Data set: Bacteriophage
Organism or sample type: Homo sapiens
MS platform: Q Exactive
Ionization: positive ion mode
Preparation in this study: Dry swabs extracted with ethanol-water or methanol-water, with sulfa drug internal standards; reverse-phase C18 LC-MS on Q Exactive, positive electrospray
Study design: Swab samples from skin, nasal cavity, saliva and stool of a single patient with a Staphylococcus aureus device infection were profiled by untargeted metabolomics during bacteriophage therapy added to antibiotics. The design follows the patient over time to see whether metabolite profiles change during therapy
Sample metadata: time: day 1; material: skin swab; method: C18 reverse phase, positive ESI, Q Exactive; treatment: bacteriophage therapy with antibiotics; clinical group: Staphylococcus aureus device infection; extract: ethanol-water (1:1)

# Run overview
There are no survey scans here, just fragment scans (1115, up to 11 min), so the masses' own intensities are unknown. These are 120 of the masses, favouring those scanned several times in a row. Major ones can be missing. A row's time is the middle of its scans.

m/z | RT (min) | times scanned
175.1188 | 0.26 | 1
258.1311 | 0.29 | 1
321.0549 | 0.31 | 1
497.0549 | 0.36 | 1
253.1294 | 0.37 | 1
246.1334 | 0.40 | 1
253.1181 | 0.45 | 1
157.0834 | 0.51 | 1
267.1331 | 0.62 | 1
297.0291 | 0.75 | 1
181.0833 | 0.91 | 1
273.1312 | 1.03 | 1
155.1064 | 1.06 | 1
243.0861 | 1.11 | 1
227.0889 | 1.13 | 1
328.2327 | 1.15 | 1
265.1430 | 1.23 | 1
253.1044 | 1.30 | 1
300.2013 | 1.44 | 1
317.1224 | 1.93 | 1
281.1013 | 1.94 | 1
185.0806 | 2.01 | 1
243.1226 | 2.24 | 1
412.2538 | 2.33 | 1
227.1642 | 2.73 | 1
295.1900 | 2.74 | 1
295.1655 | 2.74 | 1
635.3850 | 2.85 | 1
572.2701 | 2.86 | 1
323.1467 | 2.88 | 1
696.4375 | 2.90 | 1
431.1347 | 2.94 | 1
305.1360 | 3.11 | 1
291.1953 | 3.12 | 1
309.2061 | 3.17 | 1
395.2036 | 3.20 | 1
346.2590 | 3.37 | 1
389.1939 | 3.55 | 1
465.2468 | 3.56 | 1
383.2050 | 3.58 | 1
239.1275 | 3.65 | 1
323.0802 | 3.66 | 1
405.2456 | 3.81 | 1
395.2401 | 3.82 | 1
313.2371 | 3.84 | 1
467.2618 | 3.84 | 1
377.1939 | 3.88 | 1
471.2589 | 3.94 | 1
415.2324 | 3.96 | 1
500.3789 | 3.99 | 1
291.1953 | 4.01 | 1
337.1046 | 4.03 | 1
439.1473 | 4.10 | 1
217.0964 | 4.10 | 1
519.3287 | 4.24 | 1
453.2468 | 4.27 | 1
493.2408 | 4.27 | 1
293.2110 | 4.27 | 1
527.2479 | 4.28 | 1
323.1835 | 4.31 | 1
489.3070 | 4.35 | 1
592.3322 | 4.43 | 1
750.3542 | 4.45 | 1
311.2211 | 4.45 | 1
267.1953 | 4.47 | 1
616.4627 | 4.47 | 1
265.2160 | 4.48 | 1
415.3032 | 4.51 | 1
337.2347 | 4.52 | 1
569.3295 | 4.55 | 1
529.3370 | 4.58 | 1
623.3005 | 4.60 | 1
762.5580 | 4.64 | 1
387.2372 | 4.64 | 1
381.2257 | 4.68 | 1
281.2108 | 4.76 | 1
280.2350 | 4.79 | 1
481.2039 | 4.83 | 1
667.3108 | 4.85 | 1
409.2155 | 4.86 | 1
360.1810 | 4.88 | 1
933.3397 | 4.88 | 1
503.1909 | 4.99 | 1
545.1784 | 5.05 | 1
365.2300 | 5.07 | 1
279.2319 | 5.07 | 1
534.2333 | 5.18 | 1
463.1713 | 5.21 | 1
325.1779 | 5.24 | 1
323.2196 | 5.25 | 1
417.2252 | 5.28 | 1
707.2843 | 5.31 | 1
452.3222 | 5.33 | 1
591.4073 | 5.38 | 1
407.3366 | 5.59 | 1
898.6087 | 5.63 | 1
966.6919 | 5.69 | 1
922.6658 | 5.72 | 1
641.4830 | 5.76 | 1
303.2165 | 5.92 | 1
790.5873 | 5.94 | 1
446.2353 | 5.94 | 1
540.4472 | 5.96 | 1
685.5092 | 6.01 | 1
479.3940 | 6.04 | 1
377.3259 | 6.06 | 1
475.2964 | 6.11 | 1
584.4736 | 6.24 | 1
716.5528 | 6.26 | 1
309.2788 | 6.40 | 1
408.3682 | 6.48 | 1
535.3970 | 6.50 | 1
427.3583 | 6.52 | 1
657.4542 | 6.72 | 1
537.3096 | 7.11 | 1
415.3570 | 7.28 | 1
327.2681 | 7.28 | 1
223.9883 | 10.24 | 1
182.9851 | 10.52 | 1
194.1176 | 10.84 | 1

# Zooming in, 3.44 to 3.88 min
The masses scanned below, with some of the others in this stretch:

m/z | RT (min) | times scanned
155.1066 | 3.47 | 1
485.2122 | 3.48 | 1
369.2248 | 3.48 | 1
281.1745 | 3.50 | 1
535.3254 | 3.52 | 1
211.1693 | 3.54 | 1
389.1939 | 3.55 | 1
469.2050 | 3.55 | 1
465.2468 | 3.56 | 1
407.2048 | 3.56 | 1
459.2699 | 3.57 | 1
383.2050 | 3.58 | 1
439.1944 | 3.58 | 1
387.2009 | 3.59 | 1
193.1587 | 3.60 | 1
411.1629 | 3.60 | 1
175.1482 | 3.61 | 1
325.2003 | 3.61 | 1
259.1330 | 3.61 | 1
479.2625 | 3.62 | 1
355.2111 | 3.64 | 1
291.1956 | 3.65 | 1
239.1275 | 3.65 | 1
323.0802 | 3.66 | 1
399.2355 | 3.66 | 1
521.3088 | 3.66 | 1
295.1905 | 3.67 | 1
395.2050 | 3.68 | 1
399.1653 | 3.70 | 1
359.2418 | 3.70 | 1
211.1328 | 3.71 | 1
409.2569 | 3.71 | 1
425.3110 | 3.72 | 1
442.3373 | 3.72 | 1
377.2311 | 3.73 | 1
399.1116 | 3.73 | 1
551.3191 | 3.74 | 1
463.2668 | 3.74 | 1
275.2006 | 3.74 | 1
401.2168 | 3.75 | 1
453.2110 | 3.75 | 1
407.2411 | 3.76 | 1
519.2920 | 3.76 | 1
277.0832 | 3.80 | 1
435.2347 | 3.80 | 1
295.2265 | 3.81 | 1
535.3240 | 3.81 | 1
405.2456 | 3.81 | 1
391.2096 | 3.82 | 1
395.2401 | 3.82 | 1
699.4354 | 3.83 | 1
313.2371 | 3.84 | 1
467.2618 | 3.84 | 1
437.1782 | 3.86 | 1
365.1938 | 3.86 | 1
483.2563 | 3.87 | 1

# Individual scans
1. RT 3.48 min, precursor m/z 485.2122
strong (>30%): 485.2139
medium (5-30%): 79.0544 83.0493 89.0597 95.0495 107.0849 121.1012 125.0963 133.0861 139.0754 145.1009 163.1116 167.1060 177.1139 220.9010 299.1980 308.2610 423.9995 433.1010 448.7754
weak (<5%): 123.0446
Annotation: Tentative composition C25H34NaO8+. A better scan would help confirm this. (p = 0.78).
Peak formulas, by exact mass: 79.0544 C6H7+; 83.0493 C5H7O+; 89.0597 C4H9O2+; 95.0495 C6H7O+; 107.0849 C8H11+; 121.1012 C9H13+; 123.0446 C7H7O2+; 125.0963 C8H13O+; 133.0861 C6H13O3+; 139.0754 C8H11O2+; 145.1009 C11H13+; 163.1116 C11H15O+; 167.1060 C10H15O2+; 299.1980 C18H28NaO2+ (C7H6O6 lost); 485.2139 C25H34NaO8+ precursor

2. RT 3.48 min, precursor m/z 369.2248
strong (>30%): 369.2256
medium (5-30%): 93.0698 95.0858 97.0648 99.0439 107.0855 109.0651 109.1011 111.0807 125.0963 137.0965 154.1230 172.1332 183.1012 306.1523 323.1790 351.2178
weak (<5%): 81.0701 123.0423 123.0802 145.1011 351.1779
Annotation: Small ions: 172.1332 C9H18NO2+, 154.1230 C9H16NO+, 145.1011 C11H13+, 137.0965 C9H13O+, 125.0963 C8H13O+, 123.0802 C8H11O+, 111.0807 C7H11O+, 109.1011 C8H13+, 109.0651 C7H9O+, 107.0855 C8H11+, 99.0439 C5H7O2+, 97.0648 C6H9O+, 95.0858 C7H11+, 93.0698 C7H9+, 81.0701 C6H9+. No formula scored well. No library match.

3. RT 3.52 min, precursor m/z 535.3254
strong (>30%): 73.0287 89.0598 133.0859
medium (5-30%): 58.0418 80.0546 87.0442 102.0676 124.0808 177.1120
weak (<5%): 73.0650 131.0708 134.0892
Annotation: Small ions: 133.0859 C6H13O3+, 89.0598 C4H9O2+, 87.0442 C4H7O2+, 73.0287 C3H5O2+. Formula candidates: C30H47O8+, score 0.32. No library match.

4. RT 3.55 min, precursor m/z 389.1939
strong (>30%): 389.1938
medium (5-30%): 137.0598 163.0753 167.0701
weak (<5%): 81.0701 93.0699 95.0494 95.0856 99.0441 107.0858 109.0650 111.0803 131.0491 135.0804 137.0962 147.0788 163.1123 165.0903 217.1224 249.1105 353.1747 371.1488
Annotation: Tentative composition C20H30NaO6+. (p = 0.62).
Peak formulas, by exact mass: 81.0701 C6H9+; 93.0699 C7H9+; 95.0494 C6H7O+; 95.0856 C7H11+; 99.0441 C5H7O2+; 107.0858 C8H11+; 109.0650 C7H9O+; 111.0803 C7H11O+; 131.0491 C9H7O+; 135.0804 C9H11O+; 137.0598 C8H9O2+; 137.0962 C9H13O+; 147.0788 C8H12NaO+; 163.0753 C10H11O2+; 163.1123 C11H15O+; 165.0903 C10H13O2+; 167.0701 C9H11O3+; 217.1224 C14H17O2+ (C6H13NaO4 lost); 249.1105 C12H18NaO4+ (C8H12O2 lost); 389.1938 C20H30NaO6+ precursor

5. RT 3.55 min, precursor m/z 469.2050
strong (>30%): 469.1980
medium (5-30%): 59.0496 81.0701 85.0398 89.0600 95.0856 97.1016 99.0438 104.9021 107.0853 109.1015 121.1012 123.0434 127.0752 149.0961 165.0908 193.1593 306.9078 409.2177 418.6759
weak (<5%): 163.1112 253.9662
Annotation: Small ions: 149.0961 C10H13O+, 127.0752 C7H11O2+, 121.1012 C9H13+, 109.1015 C8H13+, 107.0853 C8H11+, 99.0438 C5H7O2+, 97.1016 C7H13+, 95.0856 C7H11+, 89.0600 C4H9O2+, 85.0398 C3H5N2O+, 81.0701 C6H9+, 59.0496 C3H7O+. No formula scored well. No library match.

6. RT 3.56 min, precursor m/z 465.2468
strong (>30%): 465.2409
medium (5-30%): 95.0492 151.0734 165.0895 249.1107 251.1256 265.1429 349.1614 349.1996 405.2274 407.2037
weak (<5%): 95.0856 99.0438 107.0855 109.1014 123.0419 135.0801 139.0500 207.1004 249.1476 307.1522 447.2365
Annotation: Losses from the precursor: H2O to 447.2365. Small ions: 139.0500 C6H7N2O2+, 135.0801 C9H11O+, 109.1014 C8H13+, 107.0855 C8H11+, 99.0438 C5H7O2+, 95.0856 C7H11+, 95.0492 C6H7O+. No formula scored well. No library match.

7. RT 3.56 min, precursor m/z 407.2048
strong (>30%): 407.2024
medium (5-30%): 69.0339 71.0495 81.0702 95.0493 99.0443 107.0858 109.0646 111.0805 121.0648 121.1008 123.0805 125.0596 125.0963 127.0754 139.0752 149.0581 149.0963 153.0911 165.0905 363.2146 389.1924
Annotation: Tentative composition C20H32NaO7+. A better scan would help confirm this. (p = 0.66).
Peak formulas, by exact mass: 69.0339 C4H5O+; 71.0495 C4H7O+; 81.0702 C6H9+; 95.0493 C6H7O+; 99.0443 C5H7O2+; 107.0858 C8H11+; 109.0646 C7H9O+; 111.0805 C7H11O+; 121.0648 C8H9O+; 121.1008 C9H13+; 123.0805 C8H11O+; 125.0596 C7H9O2+; 125.0963 C8H13O+; 127.0754 C7H11O2+; 139.0752 C8H11O2+; 149.0581 C7H10NaO2+; 149.0963 C10H13O+; 153.0911 C9H13O2+; 165.0905 C10H13O2+; 363.2146 C19H32NaO5+ (CO2 lost); 389.1924 C20H30NaO6+ (H2O lost); 407.2024 C20H32NaO7+ precursor

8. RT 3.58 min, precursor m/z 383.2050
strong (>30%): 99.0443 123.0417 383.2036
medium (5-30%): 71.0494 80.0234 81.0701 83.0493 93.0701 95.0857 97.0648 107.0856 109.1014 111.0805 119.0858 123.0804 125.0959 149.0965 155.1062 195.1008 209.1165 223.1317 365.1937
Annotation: Tentative composition C18H32NaO7+. This ion alone may not settle the call. (p = 0.81).
Peak formulas, by exact mass: 71.0494 C4H7O+; 81.0701 C6H9+; 83.0493 C5H7O+; 93.0701 C7H9+; 95.0857 C7H11+; 97.0648 C6H9O+; 99.0443 C5H7O2+; 107.0856 C8H11+; 109.1014 C8H13+; 111.0805 C7H11O+; 119.0858 C9H11+; 123.0417 C5H8NaO2+; 123.0804 C8H11O+; 125.0959 C8H13O+; 149.0965 C10H13O+; 155.1062 C9H15O2+; 195.1008 C11H15O3+; 209.1165 C12H17O3+; 365.1937 C18H30NaO6+ (H2O lost); 383.2036 C18H32NaO7+ precursor

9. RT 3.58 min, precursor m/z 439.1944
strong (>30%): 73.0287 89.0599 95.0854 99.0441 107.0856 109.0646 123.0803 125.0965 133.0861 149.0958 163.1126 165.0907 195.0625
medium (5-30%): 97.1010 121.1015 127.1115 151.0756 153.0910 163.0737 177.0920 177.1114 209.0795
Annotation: Small ions: 151.0756 C9H11O2+, 149.0958 C10H13O+, 133.0861 C6H13O3+, 127.1115 C8H15O+, 125.0965 C8H13O+, 123.0803 C8H11O+, 121.1015 C9H13+, 109.0646 C7H9O+, 107.0856 C8H11+, 99.0441 C5H7O2+, 97.1010 C7H13+, 95.0854 C7H11+, 89.0599 C4H9O2+, 73.0287 C3H5O2+. No formula scored well. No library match.

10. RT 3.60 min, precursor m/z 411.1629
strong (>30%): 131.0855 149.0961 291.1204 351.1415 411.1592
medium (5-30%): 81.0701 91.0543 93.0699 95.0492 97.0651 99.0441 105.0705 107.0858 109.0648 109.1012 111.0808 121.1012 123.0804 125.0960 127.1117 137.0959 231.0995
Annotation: Losses from the precursor: C2H4O2 to 351.1415, C6H12O6 to 231.0995. Small ions: 149.0961 C10H13O+, 137.0959 C9H13O+, 131.0855 C10H11+, 127.1117 C8H15O+, 125.0960 C8H13O+, 123.0804 C8H11O+, 121.1012 C9H13+, 111.0808 C7H11O+, 109.1012 C8H13+, 109.0648 C7H9O+, 107.0858 C8H11+, 99.0441 C5H7O2+, 97.0651 C6H9O+, 95.0492 C6H7O+, 93.0699 C7H9+, 91.0543 C7H7+, 81.0701 C6H9+. Formula candidates: C24H27O4S+, score 0.16; C18H28NaO9+, score 0.15. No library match.

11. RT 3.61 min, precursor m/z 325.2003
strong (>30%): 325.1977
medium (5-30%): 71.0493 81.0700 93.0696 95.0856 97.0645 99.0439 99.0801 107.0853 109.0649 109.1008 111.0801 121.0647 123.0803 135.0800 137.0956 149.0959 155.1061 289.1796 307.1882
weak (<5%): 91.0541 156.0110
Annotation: Losses from the precursor: 2 H2O to 289.1796. Small ions: 149.0959 C10H13O+, 123.0803 C8H11O+, 121.0647 C8H9O+, 111.0801 C7H11O+, 109.1008 C8H13+, 109.0649 C7H9O+, 107.0853 C8H11+, 99.0801 C6H11O+, 99.0439 C5H7O2+, 97.0645 C6H9O+, 95.0856 C7H11+, 93.0696 C7H9+, 91.0541 C7H7+, 81.0700 C6H9+, 71.0493 C4H7O+. No formula scored well. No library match.

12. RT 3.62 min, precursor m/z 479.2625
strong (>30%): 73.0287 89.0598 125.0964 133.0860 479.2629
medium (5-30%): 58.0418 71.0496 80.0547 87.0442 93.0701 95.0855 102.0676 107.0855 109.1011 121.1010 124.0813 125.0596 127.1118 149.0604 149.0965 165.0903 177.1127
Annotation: Tentative composition C24H40NaO8+. A better scan would help confirm this. (p = 0.58).
Peak formulas, by exact mass: 71.0496 C4H7O+; 73.0287 C3H5O2+; 87.0442 C4H7O2+; 89.0598 C4H9O2+; 93.0701 C7H9+; 95.0855 C7H11+; 107.0855 C8H11+; 109.1011 C8H13+; 121.1010 C9H13+; 125.0596 C7H9O2+; 125.0964 C8H13O+; 127.1118 C8H15O+; 133.0860 C6H13O3+; 149.0604 C9H9O2+; 149.0965 C10H13O+; 165.0903 C10H13O2+; 177.1127 C8H17O4+; 479.2629 C24H40NaO8+ precursor

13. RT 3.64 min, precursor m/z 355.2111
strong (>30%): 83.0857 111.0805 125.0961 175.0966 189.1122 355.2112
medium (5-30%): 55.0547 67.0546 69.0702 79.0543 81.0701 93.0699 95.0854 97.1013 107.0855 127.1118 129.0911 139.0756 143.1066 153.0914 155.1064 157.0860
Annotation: Tentative composition C19H31O6+. (p = 0.88).
Peak formulas, by exact mass: 55.0547 C4H7+; 67.0546 C5H7+; 69.0702 C5H9+; 79.0543 C6H7+; 81.0701 C6H9+; 83.0857 C6H11+; 93.0699 C7H9+; 95.0854 C7H11+; 97.1013 C7H13+; 107.0855 C8H11+; 111.0805 C7H11O+; 125.0961 C8H13O+; 127.1118 C8H15O+; 129.0911 C7H13O2+; 139.0756 C8H11O2+; 143.1066 C8H15O2+; 153.0914 C9H13O2+; 155.1064 C9H15O2+; 157.0860 C8H13O3+ (C11H18O3 lost); 175.0966 C8H15O4+ (C11H16O2 lost); 189.1122 C9H17O4+ (C10H14O2 lost); 355.2112 C19H31O6+ precursor

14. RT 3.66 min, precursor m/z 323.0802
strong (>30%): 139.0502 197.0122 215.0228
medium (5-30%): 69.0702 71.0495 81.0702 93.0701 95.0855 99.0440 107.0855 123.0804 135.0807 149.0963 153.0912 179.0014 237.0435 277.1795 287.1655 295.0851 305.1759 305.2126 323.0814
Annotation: Reads as metal adduct ion. A better scan would help confirm this. (p = 0.69)

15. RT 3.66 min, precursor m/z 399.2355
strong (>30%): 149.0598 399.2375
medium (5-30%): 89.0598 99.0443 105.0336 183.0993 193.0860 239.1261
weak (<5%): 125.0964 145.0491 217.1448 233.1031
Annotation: C19H36NaO7+; most likely C19H36O7 as [M+Na]+. No structure assigned. A better scan would help confirm this. (p = 0.82).
Peak formulas, by exact mass: 89.0598 C4H9O2+; 99.0443 C5H7O2+; 105.0336 C7H5O+; 145.0491 C6H9O4+; 149.0598 C9H9O2+; 183.0993 C8H16NaO3+; 193.0860 C11H13O3+; 239.1261 C11H20NaO4+ (C8H16O3 lost); 399.2375 C19H36NaO7+ precursor

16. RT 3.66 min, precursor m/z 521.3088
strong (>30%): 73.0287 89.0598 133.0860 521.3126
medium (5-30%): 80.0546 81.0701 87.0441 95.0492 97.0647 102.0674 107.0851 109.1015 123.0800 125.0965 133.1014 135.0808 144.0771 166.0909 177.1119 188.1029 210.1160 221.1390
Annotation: Small ions: 144.0771 C5H10N3O2+, 135.0808 C9H11O+, 133.1014 C10H13+, 133.0860 C6H13O3+, 125.0965 C8H13O+, 109.1015 C8H13+, 107.0851 C8H11+, 97.0647 C6H9O+, 95.0492 C6H7O+, 89.0598 C4H9O2+, 87.0441 C4H7O2+, 81.0701 C6H9+, 73.0287 C3H5O2+. No formula scored well. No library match.

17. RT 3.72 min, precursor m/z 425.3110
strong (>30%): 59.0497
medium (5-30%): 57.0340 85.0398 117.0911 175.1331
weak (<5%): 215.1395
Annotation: PPG (7), C21H44O8, [M+H]+, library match (level 2). SMILES CC(O)COC(C)COC(C)COC(C)COC(C)COC(C)COC(C)CO. Class: Organooxygen compounds.
Peak formulas, by exact mass: 57.0340 C3H5O+; 59.0497 C3H7O+; 117.0911 C6H13O2+; 175.1331 C9H19O3+

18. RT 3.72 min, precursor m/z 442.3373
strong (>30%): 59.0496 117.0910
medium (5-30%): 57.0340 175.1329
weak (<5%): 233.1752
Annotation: Comes out with scan 17, and the two masses fit one molecule, C21H44O8, as [M+H]+ there and [M+NH4]+ here. [M+NH4]+ of C21H44O8, probably PPG (7), CC(O)COC(C)COC(C)COC(C)COC(C)COC(C)COC(C)CO. (p = 0.86). Likely class: Organooxygen compounds.
Peak formulas, by exact mass: 57.0340 C3H5O+; 59.0496 C3H7O+; 117.0910 C6H13O2+; 175.1329 C9H19O3+
Ranked candidates for C21H44O8 [M+NH4]+: PPG (7), CC(O)COC(C)COC(C)COC(C)COC(C)COC(C)COC(C)CO (0.86); CC(O)COCC(C)OCC(C)OCC(C)OCC(C)OCC(C)OCC(C)O (0.03); not listed (0.11)

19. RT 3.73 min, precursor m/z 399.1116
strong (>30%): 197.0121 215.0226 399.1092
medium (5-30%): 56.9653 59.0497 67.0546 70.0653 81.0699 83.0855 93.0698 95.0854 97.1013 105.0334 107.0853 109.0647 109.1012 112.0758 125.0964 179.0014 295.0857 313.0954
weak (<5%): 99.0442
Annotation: Small ions: 125.0964 C8H13O+, 112.0758 C6H10NO+, 109.1012 C8H13+, 109.0647 C7H9O+, 107.0853 C8H11+, 97.1013 C7H13+, 95.0854 C7H11+, 93.0698 C7H9+, 83.0855 C6H11+, 81.0699 C6H9+, 70.0653 C4H8N+, 67.0546 C5H7+, 59.0497 C3H7O+. No formula scored well. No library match.

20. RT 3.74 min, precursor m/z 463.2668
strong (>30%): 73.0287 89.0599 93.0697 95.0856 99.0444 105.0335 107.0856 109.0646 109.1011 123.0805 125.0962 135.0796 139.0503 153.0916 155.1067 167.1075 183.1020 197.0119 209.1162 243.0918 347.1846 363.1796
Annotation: Elutes with scan 17, and the two masses fit one molecule, C21H44O8, as [M+H]+ there and [M+K]+ here. Going by this scan only: Small ions: 155.1067 C9H15O2+, 139.0503 C6H7N2O2+, 125.0962 C8H13O+, 123.0805 C8H11O+, 109.1011 C8H13+, 109.0646 C7H9O+, 107.0856 C8H11+, 99.0444 C5H7O2+, 95.0856 C7H11+, 93.0697 C7H9+, 89.0599 C4H9O2+, 73.0287 C3H5O2+. No formula scored well. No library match.

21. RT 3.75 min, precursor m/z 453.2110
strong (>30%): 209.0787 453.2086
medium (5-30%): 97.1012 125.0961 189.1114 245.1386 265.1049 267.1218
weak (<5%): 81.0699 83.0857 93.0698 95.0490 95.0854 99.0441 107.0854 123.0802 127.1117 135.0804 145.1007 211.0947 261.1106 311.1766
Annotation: C21H34NaO9+; most likely C21H34O9 as [M+Na]+. No structure assigned. (p = 0.87).
Peak formulas, by exact mass: 81.0699 C6H9+; 95.0490 C6H7O+; 95.0854 C7H11+; 97.1012 C7H13+; 99.0441 C5H7O2+; 107.0854 C8H11+; 123.0802 C8H11O+; 125.0961 C8H13O+; 189.1114 C9H17O4+; 209.0787 C9H14NaO4+; 211.0947 C9H16NaO4+; 245.1386 C12H21O5+; 265.1049 C12H18NaO5+ (C9H16O4 lost); 267.1218 C14H19O5+ (C7H15NaO4 lost); 453.2086 C21H34NaO9+ precursor

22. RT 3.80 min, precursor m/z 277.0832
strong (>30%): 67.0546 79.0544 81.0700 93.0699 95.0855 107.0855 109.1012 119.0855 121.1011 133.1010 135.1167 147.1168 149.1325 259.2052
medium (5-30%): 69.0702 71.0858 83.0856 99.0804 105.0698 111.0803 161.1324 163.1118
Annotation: Formula candidates: C11H18O6P+, score 0.66. Top candidate: [M+H]+ of C11H17O6P. Assuming C11H18O6P+: peaks explained: 147.1168 C11H15+, 135.1167 C10H15+, 133.1010 C10H13+, 121.1011 C9H13+, 119.0855 C9H11+, 111.0803 C7H11O+, 109.1012 C8H13+, 107.0855 C8H11+, 105.0698 C8H9+, 99.0804 C6H11O+, 95.0855 C7H11+, 93.0699 C7H9+, 83.0856 C6H11+, 81.0700 C6H9+, 79.0544 C6H7+, 71.0858 C5H11+, 69.0702 C5H9+, 67.0546 C5H7+. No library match.

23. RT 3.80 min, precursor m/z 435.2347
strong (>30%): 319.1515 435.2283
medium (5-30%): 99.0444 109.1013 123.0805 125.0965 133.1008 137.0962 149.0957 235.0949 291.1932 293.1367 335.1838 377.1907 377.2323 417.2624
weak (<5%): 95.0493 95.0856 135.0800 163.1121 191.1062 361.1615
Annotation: Tentative composition C22H36NaO7+. (p = 0.69).
Peak formulas, by exact mass: 95.0493 C6H7O+; 95.0856 C7H11+; 99.0444 C5H7O2+; 109.1013 C8H13+; 123.0805 C8H11O+; 125.0965 C8H13O+; 133.1008 C10H13+; 135.0800 C9H11O+; 137.0962 C9H13O+; 149.0957 C10H13O+; 163.1121 C11H15O+; 191.1062 C12H15O2+; 235.0949 C11H16NaO4+; 291.1932 C16H28NaO3+ (C6H8O4 lost); 293.1367 C14H22NaO5+ (C8H14O2 lost); 319.1515 C16H24NaO5+ (C6H12O2 lost); 335.1838 C17H28NaO5+ (C5H8O2 lost); 361.1615 C18H26NaO6+ (C4H10O lost); 377.2323 C22H33O5+

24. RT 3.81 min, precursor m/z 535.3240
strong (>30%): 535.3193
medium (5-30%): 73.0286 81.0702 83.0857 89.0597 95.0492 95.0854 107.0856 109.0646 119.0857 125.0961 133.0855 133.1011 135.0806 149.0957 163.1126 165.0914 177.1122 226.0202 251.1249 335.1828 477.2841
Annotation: Small ions: 165.0914 C10H13O2+, 149.0957 C10H13O+, 135.0806 C9H11O+, 133.1011 C10H13+, 133.0855 C6H13O3+, 125.0961 C8H13O+, 119.0857 C9H11+, 109.0646 C7H9O+, 107.0856 C8H11+, 95.0854 C7H11+, 95.0492 C6H7O+, 89.0597 C4H9O2+, 83.0857 C6H11+, 81.0702 C6H9+, 73.0286 C3H5O2+. Formula candidates: C28H48NaO8+, score 0.24. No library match.

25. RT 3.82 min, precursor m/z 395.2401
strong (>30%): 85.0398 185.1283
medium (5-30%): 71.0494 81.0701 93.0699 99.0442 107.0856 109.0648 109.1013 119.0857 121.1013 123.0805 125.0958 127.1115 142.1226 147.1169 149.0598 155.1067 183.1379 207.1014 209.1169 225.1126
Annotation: Tentative composition C20H36NaO6+. This ion alone may not settle the call. (p = 0.72).
Peak formulas, by exact mass: 71.0494 C4H7O+; 81.0701 C6H9+; 93.0699 C7H9+; 99.0442 C5H7O2+; 107.0856 C8H11+; 109.0648 C7H9O+; 109.1013 C8H13+; 119.0857 C9H11+; 121.1013 C9H13+; 123.0805 C8H11O+; 125.0958 C8H13O+; 127.1115 C8H15O+; 147.1169 C11H15+; 149.0598 C9H9O2+; 155.1067 C9H15O2+; 183.1379 C11H19O2+; 207.1014 C12H15O3+; 209.1169 C12H17O3+; 225.1126 C12H17O4+

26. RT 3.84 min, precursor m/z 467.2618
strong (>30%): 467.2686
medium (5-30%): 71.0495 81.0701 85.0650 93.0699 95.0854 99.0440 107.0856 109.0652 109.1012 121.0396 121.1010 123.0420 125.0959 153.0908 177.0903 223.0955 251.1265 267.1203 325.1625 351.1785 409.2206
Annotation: Small ions: 125.0959 C8H13O+, 121.1010 C9H13+, 109.1012 C8H13+, 109.0652 C7H9O+, 107.0856 C8H11+, 99.0440 C5H7O2+, 95.0854 C7H11+, 93.0699 C7H9+, 85.0650 C5H9O+, 81.0701 C6H9+, 71.0495 C4H7O+. No formula scored well. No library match.

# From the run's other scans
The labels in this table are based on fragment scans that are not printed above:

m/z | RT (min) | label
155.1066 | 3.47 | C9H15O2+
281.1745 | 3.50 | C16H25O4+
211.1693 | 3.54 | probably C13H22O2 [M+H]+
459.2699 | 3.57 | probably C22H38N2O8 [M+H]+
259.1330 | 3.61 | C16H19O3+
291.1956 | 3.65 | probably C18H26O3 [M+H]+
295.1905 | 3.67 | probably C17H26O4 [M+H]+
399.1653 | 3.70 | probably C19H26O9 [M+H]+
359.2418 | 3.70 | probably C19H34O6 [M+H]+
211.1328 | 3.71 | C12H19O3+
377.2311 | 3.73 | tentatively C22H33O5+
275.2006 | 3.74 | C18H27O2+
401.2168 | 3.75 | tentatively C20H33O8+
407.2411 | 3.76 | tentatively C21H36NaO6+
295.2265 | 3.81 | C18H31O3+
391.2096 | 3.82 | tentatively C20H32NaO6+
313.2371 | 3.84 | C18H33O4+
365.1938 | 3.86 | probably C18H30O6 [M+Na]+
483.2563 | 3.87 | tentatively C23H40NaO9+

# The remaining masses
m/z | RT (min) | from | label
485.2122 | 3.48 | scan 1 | tentatively C25H34NaO8+
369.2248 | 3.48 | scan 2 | unknown
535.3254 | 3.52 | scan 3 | unknown
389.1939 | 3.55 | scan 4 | tentatively C20H30NaO6+
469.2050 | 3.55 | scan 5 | unknown
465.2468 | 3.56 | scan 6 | unknown
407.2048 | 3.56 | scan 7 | tentatively C20H32NaO7+
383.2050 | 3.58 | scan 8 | tentatively C18H32NaO7+
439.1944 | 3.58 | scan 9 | unknown
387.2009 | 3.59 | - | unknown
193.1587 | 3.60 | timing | probably [M+H-H2O]+ of the molecule that gives 211.1693 (C13H22O2)
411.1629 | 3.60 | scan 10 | unknown
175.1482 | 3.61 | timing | probably [M+H-2H2O]+ of the molecule that gives 211.1693 (C13H22O2)
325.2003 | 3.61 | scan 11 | unknown
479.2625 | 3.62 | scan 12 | tentatively C24H40NaO8+
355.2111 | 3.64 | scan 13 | tentatively C19H31O6+
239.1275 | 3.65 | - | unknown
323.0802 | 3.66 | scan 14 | probably a metal adduct ion
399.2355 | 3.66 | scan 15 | probably C19H36O7 [M+Na]+
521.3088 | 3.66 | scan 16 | unknown
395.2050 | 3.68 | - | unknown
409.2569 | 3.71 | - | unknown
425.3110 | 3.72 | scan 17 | putatively PPG (7), C21H44O8 [M+H]+, usually a lab contaminant
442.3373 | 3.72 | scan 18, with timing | probably [M+NH4]+ of the molecule that gives 425.3110 (putatively PPG (7)), usually a lab contaminant
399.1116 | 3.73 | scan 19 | unknown
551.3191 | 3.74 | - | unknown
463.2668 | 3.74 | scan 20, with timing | probably [M+K]+ of the molecule that gives 425.3110 (putatively PPG (7)), usually a lab contaminant
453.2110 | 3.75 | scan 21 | probably C21H34O9 [M+Na]+
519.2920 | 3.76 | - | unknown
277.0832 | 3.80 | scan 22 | unknown
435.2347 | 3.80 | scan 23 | tentatively C22H36NaO7+
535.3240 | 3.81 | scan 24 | unknown
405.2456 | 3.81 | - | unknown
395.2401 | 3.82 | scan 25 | tentatively C20H36NaO6+
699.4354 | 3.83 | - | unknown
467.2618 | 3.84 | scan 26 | unknown
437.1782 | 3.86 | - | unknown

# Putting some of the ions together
- At 3.54 min, 3 masses probably come from one molecule, C13H22O2: 211.1693 [M+H]+, 193.1587 [M+H-H2O]+ and 175.1482 [M+H-2H2O]+.
- At 3.72 min, 3 masses probably come from one molecule, putatively PPG (7) (C21H44O8), usually a lab contaminant: 425.3110 [M+H]+, 442.3373 [M+NH4]+ and 463.2668 [M+K]+.